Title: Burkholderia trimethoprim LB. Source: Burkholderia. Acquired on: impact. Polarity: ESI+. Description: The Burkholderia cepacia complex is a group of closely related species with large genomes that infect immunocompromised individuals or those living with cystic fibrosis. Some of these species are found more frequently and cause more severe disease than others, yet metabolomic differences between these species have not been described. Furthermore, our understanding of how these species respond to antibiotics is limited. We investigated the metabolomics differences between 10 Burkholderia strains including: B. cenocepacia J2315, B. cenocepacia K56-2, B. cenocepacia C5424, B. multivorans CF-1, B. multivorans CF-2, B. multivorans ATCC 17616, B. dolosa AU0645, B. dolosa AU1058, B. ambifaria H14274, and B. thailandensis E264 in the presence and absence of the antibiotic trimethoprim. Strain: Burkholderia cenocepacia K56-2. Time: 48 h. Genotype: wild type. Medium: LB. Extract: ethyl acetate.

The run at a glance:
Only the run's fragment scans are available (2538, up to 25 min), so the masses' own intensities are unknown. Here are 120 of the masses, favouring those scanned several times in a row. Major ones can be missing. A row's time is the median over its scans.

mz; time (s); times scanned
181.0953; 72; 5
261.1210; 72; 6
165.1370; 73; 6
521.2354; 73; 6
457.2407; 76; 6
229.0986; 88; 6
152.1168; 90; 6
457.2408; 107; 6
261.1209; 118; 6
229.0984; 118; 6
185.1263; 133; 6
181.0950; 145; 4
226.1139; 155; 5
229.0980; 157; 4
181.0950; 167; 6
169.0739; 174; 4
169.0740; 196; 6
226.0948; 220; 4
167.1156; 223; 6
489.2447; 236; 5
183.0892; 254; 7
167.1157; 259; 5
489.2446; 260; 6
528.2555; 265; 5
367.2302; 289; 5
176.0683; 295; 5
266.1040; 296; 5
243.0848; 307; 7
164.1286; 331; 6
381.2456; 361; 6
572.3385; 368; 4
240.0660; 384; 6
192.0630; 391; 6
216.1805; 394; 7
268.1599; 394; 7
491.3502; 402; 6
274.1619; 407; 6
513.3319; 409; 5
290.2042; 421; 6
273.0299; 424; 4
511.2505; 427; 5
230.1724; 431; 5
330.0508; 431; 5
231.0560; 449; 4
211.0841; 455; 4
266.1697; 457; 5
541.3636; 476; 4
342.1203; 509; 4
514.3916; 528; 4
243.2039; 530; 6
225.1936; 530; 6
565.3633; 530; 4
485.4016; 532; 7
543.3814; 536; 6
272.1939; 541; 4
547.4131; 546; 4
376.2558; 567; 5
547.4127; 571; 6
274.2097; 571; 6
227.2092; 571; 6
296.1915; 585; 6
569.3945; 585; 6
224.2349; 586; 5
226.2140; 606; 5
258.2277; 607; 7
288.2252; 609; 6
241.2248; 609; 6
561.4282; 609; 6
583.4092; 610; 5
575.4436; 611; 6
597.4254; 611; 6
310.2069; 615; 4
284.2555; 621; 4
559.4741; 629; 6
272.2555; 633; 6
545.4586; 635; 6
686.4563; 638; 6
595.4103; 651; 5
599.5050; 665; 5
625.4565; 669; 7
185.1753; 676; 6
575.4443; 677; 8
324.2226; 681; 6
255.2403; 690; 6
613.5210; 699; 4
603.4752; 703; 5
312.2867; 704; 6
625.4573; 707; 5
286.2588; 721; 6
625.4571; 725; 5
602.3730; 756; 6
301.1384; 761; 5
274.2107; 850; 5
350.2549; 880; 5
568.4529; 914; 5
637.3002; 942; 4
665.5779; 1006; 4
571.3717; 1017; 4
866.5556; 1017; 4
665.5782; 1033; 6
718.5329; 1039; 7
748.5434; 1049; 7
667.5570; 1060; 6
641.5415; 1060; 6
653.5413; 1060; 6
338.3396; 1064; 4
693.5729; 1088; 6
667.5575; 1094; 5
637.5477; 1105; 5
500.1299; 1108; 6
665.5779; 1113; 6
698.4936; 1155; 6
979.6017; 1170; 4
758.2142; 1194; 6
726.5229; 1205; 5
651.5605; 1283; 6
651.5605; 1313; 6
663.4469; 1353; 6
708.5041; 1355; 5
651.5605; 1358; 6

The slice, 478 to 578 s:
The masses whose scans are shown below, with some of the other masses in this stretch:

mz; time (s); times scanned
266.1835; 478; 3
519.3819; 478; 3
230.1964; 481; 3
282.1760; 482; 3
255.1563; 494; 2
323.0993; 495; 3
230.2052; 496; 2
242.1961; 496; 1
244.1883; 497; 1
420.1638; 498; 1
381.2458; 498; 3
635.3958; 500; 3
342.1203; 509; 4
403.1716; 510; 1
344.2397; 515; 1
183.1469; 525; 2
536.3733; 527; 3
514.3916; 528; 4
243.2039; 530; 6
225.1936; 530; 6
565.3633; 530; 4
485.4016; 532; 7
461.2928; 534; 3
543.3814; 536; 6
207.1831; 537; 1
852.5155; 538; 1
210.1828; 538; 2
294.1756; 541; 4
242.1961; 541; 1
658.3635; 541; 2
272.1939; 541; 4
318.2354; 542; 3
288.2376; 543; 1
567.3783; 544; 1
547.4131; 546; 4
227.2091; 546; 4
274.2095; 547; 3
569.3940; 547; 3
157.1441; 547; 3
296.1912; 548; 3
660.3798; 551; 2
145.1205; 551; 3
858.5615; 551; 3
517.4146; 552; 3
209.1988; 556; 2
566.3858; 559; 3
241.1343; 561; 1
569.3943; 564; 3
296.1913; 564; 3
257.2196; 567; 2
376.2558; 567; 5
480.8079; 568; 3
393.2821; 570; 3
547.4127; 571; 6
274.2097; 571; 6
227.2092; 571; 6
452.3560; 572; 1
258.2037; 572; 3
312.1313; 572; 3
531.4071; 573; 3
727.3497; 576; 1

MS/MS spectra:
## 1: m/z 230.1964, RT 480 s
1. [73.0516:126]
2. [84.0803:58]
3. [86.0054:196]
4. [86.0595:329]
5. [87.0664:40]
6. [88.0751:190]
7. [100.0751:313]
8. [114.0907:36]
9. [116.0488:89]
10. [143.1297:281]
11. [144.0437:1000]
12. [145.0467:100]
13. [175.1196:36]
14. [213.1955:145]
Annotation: No confident formula. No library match.

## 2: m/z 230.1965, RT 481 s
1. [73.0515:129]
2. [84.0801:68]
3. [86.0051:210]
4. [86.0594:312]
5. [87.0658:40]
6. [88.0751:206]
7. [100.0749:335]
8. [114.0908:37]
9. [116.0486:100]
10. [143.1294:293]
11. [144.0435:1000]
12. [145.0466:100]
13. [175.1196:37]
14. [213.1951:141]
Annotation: No confident formula. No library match.

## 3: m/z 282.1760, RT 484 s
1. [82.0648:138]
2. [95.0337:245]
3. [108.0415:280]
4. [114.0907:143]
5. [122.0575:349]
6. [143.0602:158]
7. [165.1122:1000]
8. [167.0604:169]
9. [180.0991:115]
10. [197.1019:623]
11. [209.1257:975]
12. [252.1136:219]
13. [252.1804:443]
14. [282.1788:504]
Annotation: Low-mass fragments fit 82.0648 C5H8N+. No confident formula. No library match.

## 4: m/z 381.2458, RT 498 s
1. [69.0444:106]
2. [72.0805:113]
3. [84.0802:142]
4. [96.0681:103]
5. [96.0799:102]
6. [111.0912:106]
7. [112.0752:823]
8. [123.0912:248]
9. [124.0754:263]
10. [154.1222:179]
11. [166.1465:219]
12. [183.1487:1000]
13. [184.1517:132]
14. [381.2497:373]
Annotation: Candidate ion formulas, none certain: C19H33N4O4+ 0.81. Top candidate: [M+H]+ of C19H32N4O4. Under C19H33N4O4+: assigned ions: 183.1487 C10H19N2O+, 154.1222 C9H16NO+, 124.0754 C7H10NO+, 123.0912 C7H11N2+, 112.0752 C6H10NO+, 111.0912 C6H11N2+, 96.0799 C6H10N+, 84.0802 C5H10N+, 72.0805 C4H10N+, 69.0444 C3H5N2+. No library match.

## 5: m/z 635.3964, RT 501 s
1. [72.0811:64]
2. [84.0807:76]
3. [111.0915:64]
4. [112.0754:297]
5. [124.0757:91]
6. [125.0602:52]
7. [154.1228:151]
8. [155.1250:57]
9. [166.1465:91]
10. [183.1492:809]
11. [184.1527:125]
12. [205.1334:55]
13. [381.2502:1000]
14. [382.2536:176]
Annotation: Low-mass fragments fit 154.1228 C9H16NO+, 124.0757 C7H10NO+, 112.0754 C6H10NO+, 111.0915 C6H11N2+, 84.0807 C5H10N+, 72.0811 C4H10N+. No confident formula. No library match.

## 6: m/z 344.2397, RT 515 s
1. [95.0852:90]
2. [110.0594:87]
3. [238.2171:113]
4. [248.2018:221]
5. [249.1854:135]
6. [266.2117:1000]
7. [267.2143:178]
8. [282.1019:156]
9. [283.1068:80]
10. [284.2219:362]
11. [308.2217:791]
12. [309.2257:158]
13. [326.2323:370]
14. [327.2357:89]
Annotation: The ion is C18H34NO5+. (p = 1.00).
Peak assignments: m/z 326.2323 C18H32NO4+ loss of H2O | m/z 308.2217 C18H30NO3+ loss of 2 H2O | m/z 284.2219 C16H30NO3+ loss of C2H4O2 | m/z 266.2117 C16H28NO2+ loss of C2H6O3 | m/z 249.1854 C16H25O2+ | m/z 110.0594 C6H8NO+ | m/z 95.0852 C7H11+

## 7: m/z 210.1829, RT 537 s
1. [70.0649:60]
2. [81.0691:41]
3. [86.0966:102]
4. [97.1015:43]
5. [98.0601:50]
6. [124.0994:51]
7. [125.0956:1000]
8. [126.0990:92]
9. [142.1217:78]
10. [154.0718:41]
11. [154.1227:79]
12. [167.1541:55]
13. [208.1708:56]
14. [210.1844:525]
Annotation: C13H24NO+; most likely C13H23NO as [M+H]+. No structure assigned. (p = 0.92).
Possible structures for C13H23NO [M+H]+ (probability): CC=CCCNC(=O)C1C(C)(C)C1(C)C 0.21 | none of these 0.79
Peak assignments: m/z 210.1844 C13H24NO+ (precursor) | m/z 154.1227 C9H16NO+ loss of C4H8 | m/z 142.1217 C8H16NO+ loss of C5H8 | m/z 125.0956 C8H13O+ loss of C5H11N | m/z 98.0601 C5H8NO+ loss of C8H16 | m/z 97.1015 C7H13+ loss of C6H11NO | m/z 86.0966 C5H12N+ loss of C8H12O | m/z 81.0691 C6H9+ loss of C7H15NO | m/z 70.0649 C4H8N+ loss of C9H16O

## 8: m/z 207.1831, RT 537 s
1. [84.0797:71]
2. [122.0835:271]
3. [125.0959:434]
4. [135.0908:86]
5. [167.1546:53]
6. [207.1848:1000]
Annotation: Best ion formula, uncertain: C13H23N2+. A better scan would help confirm this. (p = 0.87).
Peak assignments: m/z 207.1848 C13H23N2+ (precursor) | m/z 167.1546 C10H19N2+ loss of C3H4 | m/z 135.0908 C8H11N2+ loss of C5H12 | m/z 122.0835 C7H10N2+• | m/z 84.0797 C5H10N+ loss of C8H13N

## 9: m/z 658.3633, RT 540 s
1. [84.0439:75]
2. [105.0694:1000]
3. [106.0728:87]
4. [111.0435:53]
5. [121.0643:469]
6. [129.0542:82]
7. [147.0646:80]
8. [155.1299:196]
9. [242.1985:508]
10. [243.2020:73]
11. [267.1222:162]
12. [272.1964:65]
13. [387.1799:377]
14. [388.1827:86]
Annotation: Low-mass fragments fit 129.0542 C6H9O3+, 105.0694 C8H9+, 84.0439 C4H6NO+. Candidate ion formulas, none certain: C35H52N3O9+ 0.12. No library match.

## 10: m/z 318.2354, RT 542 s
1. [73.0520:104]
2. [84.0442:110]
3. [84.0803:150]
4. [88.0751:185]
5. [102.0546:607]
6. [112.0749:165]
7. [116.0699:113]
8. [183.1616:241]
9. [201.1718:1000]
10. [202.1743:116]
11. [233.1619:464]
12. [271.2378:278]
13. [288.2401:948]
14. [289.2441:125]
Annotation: Best ion formula, uncertain: C15H32N3O4+. (p = 0.77).
Peak assignments: m/z 116.0699 C5H10NO2+ | m/z 112.0749 C6H10NO+ | m/z 102.0546 C4H8NO2+ | m/z 88.0751 C4H10NO+ | m/z 84.0803 C5H10N+ | m/z 84.0442 C4H6NO+

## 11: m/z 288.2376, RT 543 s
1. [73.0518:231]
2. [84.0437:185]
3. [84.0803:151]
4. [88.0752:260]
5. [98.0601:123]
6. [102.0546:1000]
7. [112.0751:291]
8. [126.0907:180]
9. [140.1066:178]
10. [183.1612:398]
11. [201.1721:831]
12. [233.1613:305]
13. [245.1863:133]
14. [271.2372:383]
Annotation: Low-mass fragments fit 88.0752 C4H10NO+, 84.0803 C5H10N+, 84.0437 C4H6NO+. No confident formula. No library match.

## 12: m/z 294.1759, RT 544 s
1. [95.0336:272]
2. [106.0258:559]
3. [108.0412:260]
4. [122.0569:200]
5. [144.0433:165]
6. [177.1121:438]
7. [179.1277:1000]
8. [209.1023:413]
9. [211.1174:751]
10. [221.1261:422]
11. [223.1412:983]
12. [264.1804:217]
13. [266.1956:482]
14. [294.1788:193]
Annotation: C13H25N3NaO3+; most likely C13H25N3O3 as [M+Na]+. No structure assigned. This ion alone may not settle the call. (p = 0.76).
Peak assignments: m/z 294.1788 C13H25N3NaO3+ (precursor) | m/z 223.1412 C10H20N2NaO2+ loss of C3H5NO | m/z 221.1261 C10H18N2NaO2+ loss of C3H7NO | m/z 144.0433 C9H6NO+ | m/z 122.0569 C5H9NNaO+ loss of C8H16N2O2 | m/z 108.0412 C4H7NNaO+ loss of C9H18N2O2 | m/z 106.0258 C4H5NNaO+ loss of C9H20N2O2

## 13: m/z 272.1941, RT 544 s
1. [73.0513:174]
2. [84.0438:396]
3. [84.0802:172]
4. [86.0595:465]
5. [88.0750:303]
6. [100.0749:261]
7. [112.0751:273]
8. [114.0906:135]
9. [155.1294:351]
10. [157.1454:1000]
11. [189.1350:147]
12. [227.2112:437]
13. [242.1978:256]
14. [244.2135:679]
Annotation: Elutes with scan 12, and the two masses fit one molecule, C13H25N3O3, as [M+Na]+ there and [M+H]+ here. The ion is then C13H26N3O3+.
Possible structures for C13H25N3O3 [M+H]+ (probability): CCCCCC=CC(=O)NCC(C(C)C)[N+]([O-])=NO (in silico) 0.14 | none of these 0.86
Peak assignments: m/z 114.0906 C6H12NO+ loss of C7H14N2O2 | m/z 112.0751 C6H10NO+ loss of C7H16N2O2 | m/z 100.0749 C5H10NO+ loss of C8H16N2O2 | m/z 88.0750 C4H10NO+ loss of C9H16N2O2 | m/z 86.0595 C4H8NO+ loss of C9H18N2O2 | m/z 84.0802 C5H10N+ loss of C8H16N2O3 | m/z 84.0438 C4H6NO+ loss of C9H20N2O2

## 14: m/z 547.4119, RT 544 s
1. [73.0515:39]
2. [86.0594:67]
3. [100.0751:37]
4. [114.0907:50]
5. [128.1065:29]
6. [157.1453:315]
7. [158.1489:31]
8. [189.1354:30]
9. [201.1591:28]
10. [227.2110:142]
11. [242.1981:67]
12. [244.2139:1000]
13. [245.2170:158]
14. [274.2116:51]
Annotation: Best ion formula, uncertain: C26H55N6O6+. (p = 0.77).
Peak assignments: m/z 274.2116 C13H28N3O3+ | m/z 227.2110 C13H27N2O+ | m/z 114.0907 C6H12NO+ | m/z 86.0594 C4H8NO+

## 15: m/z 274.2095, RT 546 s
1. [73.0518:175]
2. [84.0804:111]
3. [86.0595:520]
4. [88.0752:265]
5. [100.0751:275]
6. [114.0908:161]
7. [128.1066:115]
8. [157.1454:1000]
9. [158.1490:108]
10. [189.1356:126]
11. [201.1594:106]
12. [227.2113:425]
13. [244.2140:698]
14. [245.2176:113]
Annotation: [M+H]+ of C13H27N3O3, probably Fragin, CCCCCCCC(=O)NCC(C(C)C)[N+]([O-])=NO. (p = 0.83). Likely class: Organonitrogen compounds.
Possible structures for C13H27N3O3 [M+H]+ (probability): Fragin, CCCCCCCC(=O)NCC(C(C)C)[N+]([O-])=NO 0.83 | none of these 0.17
Peak assignments: m/z 201.1594 C10H21N2O2+ loss of C3H7NO | m/z 128.1066 C7H14NO+ loss of C6H14N2O2 | m/z 114.0908 C6H12NO+ loss of C7H16N2O2 | m/z 100.0751 C5H10NO+ loss of C8H18N2O2 | m/z 88.0752 C4H10NO+ loss of C9H18N2O2 | m/z 86.0595 C4H8NO+ loss of C9H20N2O2 | m/z 84.0804 C5H10N+ loss of C8H18N2O3

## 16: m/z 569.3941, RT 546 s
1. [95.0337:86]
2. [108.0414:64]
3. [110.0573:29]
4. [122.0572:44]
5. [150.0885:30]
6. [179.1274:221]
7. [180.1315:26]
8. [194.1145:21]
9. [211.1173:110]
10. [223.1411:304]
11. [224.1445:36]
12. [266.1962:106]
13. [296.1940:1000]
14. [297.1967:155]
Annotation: Appears at about the same time as scan 15, and the two masses fit one molecule, C13H27N3O3, as [M+H]+ there and [2M+Na]+ here. That would make the ion C26H54N6NaO6+.
Peak assignments: m/z 296.1940 C13H27N3NaO3+ | m/z 223.1411 C10H20N2NaO2+ | m/z 179.1274 C8H19O4+ | m/z 122.0572 C5H9NNaO+ | m/z 108.0414 C4H7NNaO+ | m/z 95.0337 C2H7O4+

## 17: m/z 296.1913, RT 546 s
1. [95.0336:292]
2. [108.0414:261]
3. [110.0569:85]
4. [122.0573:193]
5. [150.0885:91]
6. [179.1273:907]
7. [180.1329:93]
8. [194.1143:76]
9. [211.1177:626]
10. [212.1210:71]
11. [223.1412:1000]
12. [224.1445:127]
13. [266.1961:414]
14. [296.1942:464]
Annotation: Elutes with scan 15, and together they fit one molecule, C13H27N3O3, as [M+H]+ there and [M+Na]+ here. [M+Na]+ of C13H27N3O3, probably Fragin, CCCCCCCC(=O)NCC(C(C)C)[N+]([O-])=NO. This ion alone may not settle the call. (p = 0.77).
Peak assignments: m/z 296.1942 C13H27N3NaO3+ (precursor) | m/z 223.1412 C10H20N2NaO2+ loss of C3H7NO | m/z 194.1143 C9H17NNaO2+ loss of C4H10N2O | m/z 150.0885 C7H13NNaO+ loss of C6H14N2O2 | m/z 122.0573 C5H9NNaO+ loss of C8H18N2O2 | m/z 110.0569 C4H9NNaO+ loss of C9H18N2O2 | m/z 108.0414 C4H7NNaO+ loss of C9H20N2O2

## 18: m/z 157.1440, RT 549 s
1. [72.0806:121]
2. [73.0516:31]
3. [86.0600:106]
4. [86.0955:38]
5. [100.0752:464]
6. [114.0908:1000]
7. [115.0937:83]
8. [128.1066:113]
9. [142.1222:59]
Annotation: Low-mass fragments fit 142.1222 C8H16NO+, 128.1066 C7H14NO+, 72.0806 C4H10N+. No confident formula. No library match.

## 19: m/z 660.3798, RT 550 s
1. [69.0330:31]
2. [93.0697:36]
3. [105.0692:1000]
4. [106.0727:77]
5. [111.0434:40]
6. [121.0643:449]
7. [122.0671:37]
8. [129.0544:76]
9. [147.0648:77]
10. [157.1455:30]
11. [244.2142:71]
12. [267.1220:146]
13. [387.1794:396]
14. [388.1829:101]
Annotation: Low-mass fragments fit 129.0544 C6H9O3+, 105.0692 C8H9+. Candidate ion formulas, none certain: C35H54N3O9+ 0.11. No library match.

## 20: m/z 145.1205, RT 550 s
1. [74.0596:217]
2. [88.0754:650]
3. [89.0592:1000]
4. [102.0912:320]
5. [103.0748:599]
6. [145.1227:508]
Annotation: C8H17O2+; most likely C8H16O2 as [M+H]+. No structure assigned. (p = 0.99).
Possible structures for C8H16O2 [M+H]+ (probability): octanoate, CCCCCCCC(=O)O 0.45 | Methyl heptanoate, CCCCCCC(=O)OC 0.19 | 6-Methylheptanoic acid, CC(C)CCCCC(=O)O 0.05 | 3R-Methylheptanoic acid, CCCCC(C)CC(=O)O 0.04 | 5-Methylheptanoic acid, CCC(C)CCCC(=O)O 0.04 | none of these 0.23
Peak assignments: m/z 145.1227 C8H17O2+ (precursor) | m/z 103.0748 C5H11O2+ loss of C3H6

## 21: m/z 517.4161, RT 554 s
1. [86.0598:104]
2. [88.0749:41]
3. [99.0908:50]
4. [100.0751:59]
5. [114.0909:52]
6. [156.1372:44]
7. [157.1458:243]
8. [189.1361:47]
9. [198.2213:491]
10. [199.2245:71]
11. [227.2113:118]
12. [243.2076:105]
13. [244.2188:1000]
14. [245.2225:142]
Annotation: Low-mass fragments fit 114.0909 C6H12NO+, 86.0598 C4H8NO+. Candidate ion formulas, none certain: C28H57N2O6+ 0.23. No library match.

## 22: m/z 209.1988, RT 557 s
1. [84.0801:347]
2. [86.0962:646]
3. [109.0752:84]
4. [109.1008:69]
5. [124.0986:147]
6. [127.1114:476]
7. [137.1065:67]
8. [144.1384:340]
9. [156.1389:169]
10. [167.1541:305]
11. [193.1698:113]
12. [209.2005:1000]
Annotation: The ion is C13H25N2+. (p = 0.95).
Possible structures for C13H24N2 [M+H]+ (probability): CCCCCCCc1ncc(C(C)C)[nH]1 (in silico) 0.13 | none of these 0.87
Peak assignments: m/z 209.2005 C13H25N2+ (precursor) | m/z 193.1698 C12H21N2+ loss of CH4 | m/z 167.1541 C10H19N2+ loss of C3H6 | m/z 137.1065 C8H13N2+ loss of C5H12 | m/z 109.1008 C8H13+ loss of C5H12N2 | m/z 109.0752 C6H9N2+ loss of C7H16 | m/z 86.0962 C5H12N+ loss of C8H13N | m/z 84.0801 C5H10N+ loss of C8H15N

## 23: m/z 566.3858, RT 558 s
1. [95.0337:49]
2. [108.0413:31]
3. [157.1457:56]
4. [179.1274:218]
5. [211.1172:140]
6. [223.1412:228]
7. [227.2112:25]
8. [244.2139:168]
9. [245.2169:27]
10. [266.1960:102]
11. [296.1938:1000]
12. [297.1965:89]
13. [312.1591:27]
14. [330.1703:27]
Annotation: No confident formula. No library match.

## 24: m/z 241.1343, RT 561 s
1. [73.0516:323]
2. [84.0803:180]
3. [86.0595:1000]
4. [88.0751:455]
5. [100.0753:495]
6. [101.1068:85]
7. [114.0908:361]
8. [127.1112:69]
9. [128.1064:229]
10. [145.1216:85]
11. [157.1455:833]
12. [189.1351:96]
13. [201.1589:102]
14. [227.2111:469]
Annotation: Low-mass fragments fit 101.1068 C5H13N2+. Candidate ion formulas, none certain: C12H21N2OS+ 0.19. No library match.

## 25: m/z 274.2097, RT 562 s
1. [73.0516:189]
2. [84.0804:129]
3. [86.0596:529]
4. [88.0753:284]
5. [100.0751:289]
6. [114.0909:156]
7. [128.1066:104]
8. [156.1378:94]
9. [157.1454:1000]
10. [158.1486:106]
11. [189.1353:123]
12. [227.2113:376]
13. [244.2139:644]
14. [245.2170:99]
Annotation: [M+H]+ of C13H27N3O3, probably Fragin, CCCCCCCC(=O)NCC(C(C)C)[N+]([O-])=NO. (p = 0.83). Likely class: Organonitrogen compounds.
Possible structures for C13H27N3O3 [M+H]+ (probability): Fragin, CCCCCCCC(=O)NCC(C(C)C)[N+]([O-])=NO 0.83 | none of these 0.17
Peak assignments: m/z 156.1378 C9H18NO+ (*CNC(=O)CCCCCCC) | m/z 128.1066 C7H14NO+ loss of C6H14N2O2 | m/z 114.0909 C6H12NO+ loss of C7H16N2O2 | m/z 100.0751 C5H10NO+ loss of C8H18N2O2 | m/z 88.0753 C4H10NO+ loss of C9H18N2O2 | m/z 86.0596 C4H8NO+ loss of C9H20N2O2 | m/z 84.0804 C5H10N+ loss of C8H18N2O3

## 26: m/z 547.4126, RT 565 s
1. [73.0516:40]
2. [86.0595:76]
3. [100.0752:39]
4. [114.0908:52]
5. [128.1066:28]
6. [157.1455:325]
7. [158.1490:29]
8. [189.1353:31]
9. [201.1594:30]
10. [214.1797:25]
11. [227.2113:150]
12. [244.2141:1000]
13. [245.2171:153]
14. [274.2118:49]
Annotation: Comes out with scan 25, and the two masses fit one molecule, C13H27N3O3, as [M+H]+ there and [2M+H]+ here. That would make the ion C26H55N6O6+.
Peak assignments: m/z 274.2118 C13H28N3O3+ | m/z 227.2113 C13H27N2O+ | m/z 114.0908 C6H12NO+ | m/z 86.0595 C4H8NO+

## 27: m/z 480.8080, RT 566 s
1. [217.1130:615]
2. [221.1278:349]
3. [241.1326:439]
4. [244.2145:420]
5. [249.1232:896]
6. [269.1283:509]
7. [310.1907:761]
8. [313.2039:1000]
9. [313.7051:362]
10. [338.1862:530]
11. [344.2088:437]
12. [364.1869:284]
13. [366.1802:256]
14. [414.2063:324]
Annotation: No confident formula. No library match.

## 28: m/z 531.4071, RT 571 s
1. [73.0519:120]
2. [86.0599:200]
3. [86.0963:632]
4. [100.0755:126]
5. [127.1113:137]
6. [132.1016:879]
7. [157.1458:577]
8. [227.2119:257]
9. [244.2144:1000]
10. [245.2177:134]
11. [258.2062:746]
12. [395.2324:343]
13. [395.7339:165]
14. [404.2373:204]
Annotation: Low-mass fragments fit 132.1016 C6H14NO2+, 127.1113 C8H15O+, 100.0755 C5H10NO+, 86.0963 C5H12N+, 86.0599 C4H8NO+. No confident formula. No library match.

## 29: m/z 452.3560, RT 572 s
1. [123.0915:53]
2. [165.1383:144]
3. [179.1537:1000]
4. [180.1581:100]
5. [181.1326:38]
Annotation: Low-mass fragments fit 165.1383 C10H17N2+, 123.0915 C7H11N2+. Candidate ion formulas, none certain: C24H46N5O3+ 0.40. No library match.

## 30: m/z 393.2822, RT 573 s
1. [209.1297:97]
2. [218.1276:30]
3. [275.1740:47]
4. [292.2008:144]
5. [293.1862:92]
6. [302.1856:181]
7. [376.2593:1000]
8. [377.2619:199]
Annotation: Tentatively CC(C)(C)C(=O)Nc1cc(NC(=O)C(C)(C)C)cc(NC(=O)C(C)(C)C)c1 (C21H33N3O3, [M+NH4]+). (p = 0.51). Likely class: Benzene and substituted derivatives.
Possible structures for C21H33N3O3 [M+NH4]+ (probability): CC(C)(C)C(=O)Nc1cc(NC(=O)C(C)(C)C)cc(NC(=O)C(C)(C)C)c1 0.51 | N-[3,5-bis(2-methylbutanoylamino)phenyl]-2-methylbutanamide, CCC(C)C(=O)Nc1cc(NC(=O)C(C)CC)cc(NC(=O)C(C)CC)c1 0.05 | none of these 0.44
Peak assignments: m/z 376.2593 C21H34N3O3+ loss of NH3 | m/z 302.1856 C19H26O3+• | m/z 293.1862 C16H25N2O3+ loss of C5H12N2 | m/z 292.2008 C16H26N3O2+ loss of C5H11NO | m/z 275.1740 C16H23N2O2+ loss of C5H14N2O

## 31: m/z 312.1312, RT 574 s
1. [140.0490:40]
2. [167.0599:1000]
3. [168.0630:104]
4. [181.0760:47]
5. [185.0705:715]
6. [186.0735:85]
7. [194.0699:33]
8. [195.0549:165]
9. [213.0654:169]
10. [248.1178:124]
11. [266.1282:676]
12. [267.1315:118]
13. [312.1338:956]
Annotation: Tentatively CC(C)C(NC(=O)c1cc2c(cn1)[nH]c1ccccc12)C(=O)O (C17H17N3O3, [M+H]+). (p = 0.58).
Possible structures for C17H17N3O3 [M+H]+ (probability): CC(C)C(NC(=O)c1cc2c(cn1)[nH]c1ccccc12)C(=O)O 0.58 | CC(C)C(NC(=O)c1nccc2c1[nH]c1ccccc12)C(=O)O (in silico) 0.05 | none of these 0.37
Peak assignments: m/z 312.1338 C17H18N3O3+ (precursor) | m/z 266.1282 C16H16N3O+ loss of CH2O2 | m/z 248.1178 C16H14N3+ loss of CH2O2 + H2O | m/z 213.0654 C12H9N2O2+ loss of C5H9NO | m/z 195.0549 C12H7N2O+ loss of C5H11NO2 | m/z 185.0705 C11H9N2O+ loss of C6H9NO2 | m/z 181.0760 C12H9N2+ loss of C5H9NO3 | m/z 167.0599 C11H7N2+ loss of C6H11NO3 | m/z 140.0490 C10H6N+ loss of C7H12N2O3

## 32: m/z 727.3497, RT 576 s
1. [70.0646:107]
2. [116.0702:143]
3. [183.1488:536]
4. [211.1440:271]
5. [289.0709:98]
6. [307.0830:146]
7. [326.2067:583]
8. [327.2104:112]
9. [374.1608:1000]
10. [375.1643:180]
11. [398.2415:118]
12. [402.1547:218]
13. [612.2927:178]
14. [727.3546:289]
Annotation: Low-mass fragments fit 116.0702 C5H10NO2+, 70.0646 C4H8N+. No confident formula. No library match.

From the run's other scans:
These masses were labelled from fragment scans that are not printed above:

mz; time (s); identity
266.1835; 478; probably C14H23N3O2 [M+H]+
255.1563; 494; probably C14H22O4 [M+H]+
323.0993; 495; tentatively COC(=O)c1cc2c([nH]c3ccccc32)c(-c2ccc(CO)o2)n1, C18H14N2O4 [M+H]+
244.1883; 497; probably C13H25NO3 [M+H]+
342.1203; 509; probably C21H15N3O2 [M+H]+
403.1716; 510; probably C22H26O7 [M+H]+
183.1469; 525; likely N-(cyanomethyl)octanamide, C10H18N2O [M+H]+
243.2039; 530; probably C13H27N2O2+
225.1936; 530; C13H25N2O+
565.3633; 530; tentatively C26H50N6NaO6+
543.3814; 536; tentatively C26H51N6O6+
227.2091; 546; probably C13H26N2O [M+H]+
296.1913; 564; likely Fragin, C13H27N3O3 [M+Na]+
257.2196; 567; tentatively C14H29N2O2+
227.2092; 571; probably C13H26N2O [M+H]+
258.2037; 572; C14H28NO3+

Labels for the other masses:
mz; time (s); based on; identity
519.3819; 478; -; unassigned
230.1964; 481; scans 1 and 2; unassigned
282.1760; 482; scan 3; unassigned
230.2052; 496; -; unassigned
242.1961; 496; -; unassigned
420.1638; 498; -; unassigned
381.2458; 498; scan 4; unassigned
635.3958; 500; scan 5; unassigned
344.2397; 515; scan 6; C18H34NO5+
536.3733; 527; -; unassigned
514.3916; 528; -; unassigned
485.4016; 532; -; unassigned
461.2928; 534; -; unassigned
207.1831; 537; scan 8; tentatively C13H23N2+
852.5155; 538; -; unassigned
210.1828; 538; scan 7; probably C13H23NO [M+H]+
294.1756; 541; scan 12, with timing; probably [M+Na]+ of the molecule that gives 272.1939 (C13H25N3O3)
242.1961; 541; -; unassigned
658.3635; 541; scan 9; unassigned
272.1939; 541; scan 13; probably C13H25N3O3 [M+H]+
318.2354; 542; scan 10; tentatively C15H32N3O4+
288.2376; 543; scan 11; unassigned
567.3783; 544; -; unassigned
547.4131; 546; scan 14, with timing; probably [2M+H]+ of the molecule that gives 274.2095 (likely Fragin)
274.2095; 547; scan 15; likely Fragin, C13H27N3O3 [M+H]+
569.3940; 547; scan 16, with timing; probably [2M+Na]+ of the molecule that gives 274.2095 (likely Fragin)
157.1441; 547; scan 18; unassigned
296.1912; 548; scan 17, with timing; probably [M+Na]+ of the molecule that gives 274.2095 (likely Fragin)
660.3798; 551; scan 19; unassigned
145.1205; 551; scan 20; probably C8H16O2 [M+H]+
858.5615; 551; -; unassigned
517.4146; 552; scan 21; unassigned
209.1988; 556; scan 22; C13H25N2+
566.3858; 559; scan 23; unassigned
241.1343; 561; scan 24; unassigned
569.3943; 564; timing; probably [2M+Na]+ of the molecule that gives 296.1913 (likely Fragin)
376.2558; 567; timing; probably [M+H]+ of the molecule that gives 393.2821 (C21H33N3O3), usually a lab contaminant
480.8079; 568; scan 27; unassigned
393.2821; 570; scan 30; tentatively CC(C)(C)C(=O)Nc1cc(NC(=O)C(C)(C)C)cc(NC(=O)C(C)(C)C)c1, C21H33N3O3 [M+NH4]+, usually a lab contaminant
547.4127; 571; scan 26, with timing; probably [2M+H]+ of the molecule that gives 274.2097 (likely Fragin)
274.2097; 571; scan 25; likely Fragin, C13H27N3O3 [M+H]+
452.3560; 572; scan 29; unassigned
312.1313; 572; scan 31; tentatively CC(C)C(NC(=O)c1cc2c(cn1)[nH]c1ccccc12)C(=O)O, C17H17N3O3 [M+H]+
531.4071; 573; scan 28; unassigned
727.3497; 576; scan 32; unassigned

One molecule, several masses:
- At 541 s, 2 masses probably come from one molecule, C13H25N3O3: 272.1939 [M+H]+ and 294.1756 [M+Na]+.
- At 547 s, 4 masses probably come from one molecule, likely Fragin (C13H27N3O3): 274.2095 [M+H]+, 296.1912 [M+Na]+, 547.4131 [2M+H]+ and 569.3940 [2M+Na]+.
- At 564 s, 2 masses probably come from one molecule, likely Fragin (C13H27N3O3): 296.1913 [M+Na]+ and 569.3943 [2M+Na]+.
- At 570 s, 2 masses probably come from one molecule, tentatively CC(C)(C)C(=O)Nc1cc(NC(=O)C(C)(C)C)cc(NC(=O)C(C)(C)C)c1 (C21H33N3O3), usually a lab contaminant: 393.2821 [M+NH4]+ and 376.2558 [M+H]+.
- At 571 s, 2 masses probably come from one molecule, likely Fragin (C13H27N3O3): 274.2097 [M+H]+ and 547.4127 [2M+H]+.